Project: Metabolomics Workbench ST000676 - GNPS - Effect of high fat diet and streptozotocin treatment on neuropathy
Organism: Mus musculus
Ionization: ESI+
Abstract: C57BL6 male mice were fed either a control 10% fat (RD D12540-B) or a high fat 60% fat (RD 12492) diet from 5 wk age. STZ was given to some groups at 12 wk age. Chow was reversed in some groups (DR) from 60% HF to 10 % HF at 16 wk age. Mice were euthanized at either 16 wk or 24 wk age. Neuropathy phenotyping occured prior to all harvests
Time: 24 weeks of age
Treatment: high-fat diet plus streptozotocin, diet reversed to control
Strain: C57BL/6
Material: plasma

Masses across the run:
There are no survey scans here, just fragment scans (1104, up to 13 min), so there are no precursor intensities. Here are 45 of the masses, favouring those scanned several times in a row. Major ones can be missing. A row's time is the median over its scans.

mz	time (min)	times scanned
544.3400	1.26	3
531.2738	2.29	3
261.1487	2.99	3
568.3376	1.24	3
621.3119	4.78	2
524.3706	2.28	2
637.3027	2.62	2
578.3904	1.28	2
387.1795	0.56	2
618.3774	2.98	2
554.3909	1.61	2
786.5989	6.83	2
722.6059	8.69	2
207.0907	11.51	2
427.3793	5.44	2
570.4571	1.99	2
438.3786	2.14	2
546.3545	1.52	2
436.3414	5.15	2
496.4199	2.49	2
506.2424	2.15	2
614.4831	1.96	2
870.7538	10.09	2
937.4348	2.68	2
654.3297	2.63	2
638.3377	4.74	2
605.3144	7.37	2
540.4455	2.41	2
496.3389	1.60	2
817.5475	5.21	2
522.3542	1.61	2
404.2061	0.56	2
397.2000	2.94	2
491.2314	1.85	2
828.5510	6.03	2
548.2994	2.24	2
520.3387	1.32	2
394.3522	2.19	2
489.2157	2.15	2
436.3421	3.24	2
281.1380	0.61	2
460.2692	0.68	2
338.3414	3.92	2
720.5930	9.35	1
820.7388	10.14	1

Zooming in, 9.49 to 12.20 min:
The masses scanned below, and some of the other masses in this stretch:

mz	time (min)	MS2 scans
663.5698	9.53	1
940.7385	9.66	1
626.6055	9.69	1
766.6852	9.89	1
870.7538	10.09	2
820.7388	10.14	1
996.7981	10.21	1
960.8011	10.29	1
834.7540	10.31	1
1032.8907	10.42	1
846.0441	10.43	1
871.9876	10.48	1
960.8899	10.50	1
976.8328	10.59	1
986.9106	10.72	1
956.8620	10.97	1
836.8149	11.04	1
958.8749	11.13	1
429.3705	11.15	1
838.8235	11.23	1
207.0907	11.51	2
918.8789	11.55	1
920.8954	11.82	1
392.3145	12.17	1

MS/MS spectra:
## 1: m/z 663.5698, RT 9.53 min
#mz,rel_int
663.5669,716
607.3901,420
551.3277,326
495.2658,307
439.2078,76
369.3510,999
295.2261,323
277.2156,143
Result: Ion C45H75O3+, likely [M+H]+ of C45H74O3; structure open. Likely class: Steroids and steroid derivatives.
Peaks: 277.2156 = C18H29O2+ | 295.2261 = C18H31O3+ | 369.3510 = C27H45+ | 663.5669 = precursor

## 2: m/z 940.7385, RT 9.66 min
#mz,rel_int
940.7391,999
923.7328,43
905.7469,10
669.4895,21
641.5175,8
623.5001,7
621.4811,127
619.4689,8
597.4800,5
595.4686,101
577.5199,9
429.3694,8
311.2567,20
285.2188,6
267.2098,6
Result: Composition C61H98NO6+; not identified further.
Peaks: 267.2098 = C20H27+ | 311.2567 = C19H35O3+ | 429.3694 = C29H49O2+ | 577.5199 = C37H69O4+ | 595.4686 = C39H63O4+ | 619.4689 = C41H63O4+ | 623.5001 = C41H67O4+ | 669.4895 = C45H65O4+ | 923.7328 = C61H97NO5+• | 940.7391 = precursor

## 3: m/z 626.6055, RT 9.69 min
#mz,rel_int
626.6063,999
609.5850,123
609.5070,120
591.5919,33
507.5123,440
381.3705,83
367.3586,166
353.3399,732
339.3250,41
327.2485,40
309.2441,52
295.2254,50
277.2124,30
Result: Formula candidates: C39H80NO4+, score 0.80. The first would be C39H76O4 as [M+NH4]+. If C39H80NO4+: fragments: 609.5850 C39H77O4+, 507.5123 C34H67O2+, 381.3705 C25H49O2+, 367.3586 C24H47O2+, 353.3399 C23H45O2+, 339.3250 C22H43O2+, 295.2254 C18H31O3+.

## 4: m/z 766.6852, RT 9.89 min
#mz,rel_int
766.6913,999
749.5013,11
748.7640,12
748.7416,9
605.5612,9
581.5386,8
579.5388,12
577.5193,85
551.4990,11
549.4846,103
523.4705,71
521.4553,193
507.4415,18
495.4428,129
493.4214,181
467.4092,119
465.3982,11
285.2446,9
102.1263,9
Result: Ion C47H92NO6+, likely [M+NH4]+ of C47H88O6; structure open.
Peaks: 467.4092 = C29H55O4+ | 493.4214 = C31H57O4+ | 495.4428 = C31H59O4+ | 507.4415 = C32H59O4+ | 521.4553 = C33H61O4+ | 523.4705 = C33H63O4+ | 549.4846 = C35H65O4+ | 551.4990 = C35H67O4+ | 577.5193 = C37H69O4+ (C10H23NO2 lost) | 766.6913 = precursor

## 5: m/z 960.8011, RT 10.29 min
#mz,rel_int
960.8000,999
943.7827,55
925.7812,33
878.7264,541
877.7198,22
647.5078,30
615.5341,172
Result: Level 4: C62H106NO6+.
Peaks: 615.5341 = C40H71O4+ | 878.7264 = C56H96NO6+ (C6H10 lost) | 960.8000 = precursor

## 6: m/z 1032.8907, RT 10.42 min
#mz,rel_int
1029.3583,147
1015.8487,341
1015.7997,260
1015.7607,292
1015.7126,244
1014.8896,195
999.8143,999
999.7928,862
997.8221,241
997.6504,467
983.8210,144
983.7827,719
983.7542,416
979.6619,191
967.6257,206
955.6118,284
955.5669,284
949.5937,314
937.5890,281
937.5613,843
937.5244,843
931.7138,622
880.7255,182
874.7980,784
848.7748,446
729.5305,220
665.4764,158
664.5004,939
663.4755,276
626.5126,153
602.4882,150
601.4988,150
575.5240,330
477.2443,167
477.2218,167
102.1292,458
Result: Tentative composition C67H118NO6+.

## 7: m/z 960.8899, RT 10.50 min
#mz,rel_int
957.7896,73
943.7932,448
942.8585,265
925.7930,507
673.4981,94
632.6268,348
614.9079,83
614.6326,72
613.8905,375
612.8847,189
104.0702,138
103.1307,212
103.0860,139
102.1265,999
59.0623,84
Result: Tentative composition C61H118NO6+. A better scan would help confirm this.

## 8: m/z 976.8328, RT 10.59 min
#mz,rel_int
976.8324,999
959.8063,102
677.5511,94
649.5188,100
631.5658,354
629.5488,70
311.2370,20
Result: triacylglycerol; TG 60:8; C63H106O6; [M+NH4]+. Sum composition; the individual chains are not resolved.
Peaks: 311.2370 = C22H31O+ | 629.5488 = C41H73O4+ | 631.5658 = C41H75O4+ | 649.5188 = C43H69O4+ | 677.5511 = C45H73O4+ | 959.8063 = C63H107O6+ (NH3 lost) | 976.8324 = precursor

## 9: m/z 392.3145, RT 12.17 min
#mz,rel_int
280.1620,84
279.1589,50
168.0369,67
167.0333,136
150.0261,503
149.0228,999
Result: Tentative composition C24H42NO3+. This spectrum alone may not be enough to confirm it.
Peaks: 149.0228 = C8H5O3+

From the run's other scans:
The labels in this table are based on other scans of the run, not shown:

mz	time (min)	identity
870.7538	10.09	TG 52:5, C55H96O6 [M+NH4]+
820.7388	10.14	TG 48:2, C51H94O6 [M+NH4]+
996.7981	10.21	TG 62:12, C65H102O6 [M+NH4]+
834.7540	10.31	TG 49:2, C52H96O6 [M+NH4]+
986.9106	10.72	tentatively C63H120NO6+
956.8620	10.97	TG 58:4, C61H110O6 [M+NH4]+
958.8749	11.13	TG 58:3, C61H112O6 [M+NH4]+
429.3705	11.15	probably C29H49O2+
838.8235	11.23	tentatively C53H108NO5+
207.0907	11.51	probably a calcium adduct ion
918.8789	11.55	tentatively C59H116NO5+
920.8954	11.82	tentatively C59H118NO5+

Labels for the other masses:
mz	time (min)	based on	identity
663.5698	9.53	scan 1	probably C45H74O3 [M+H]+
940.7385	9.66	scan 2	C61H98NO6+
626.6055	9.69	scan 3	no label
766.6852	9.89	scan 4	probably C47H88O6 [M+NH4]+
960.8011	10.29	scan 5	C62H106NO6+
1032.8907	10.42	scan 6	tentatively C67H118NO6+
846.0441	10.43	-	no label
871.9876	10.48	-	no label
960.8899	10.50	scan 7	tentatively C61H118NO6+
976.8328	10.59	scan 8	TG 60:8, C63H106O6 [M+NH4]+
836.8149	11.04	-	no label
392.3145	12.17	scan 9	tentatively C24H42NO3+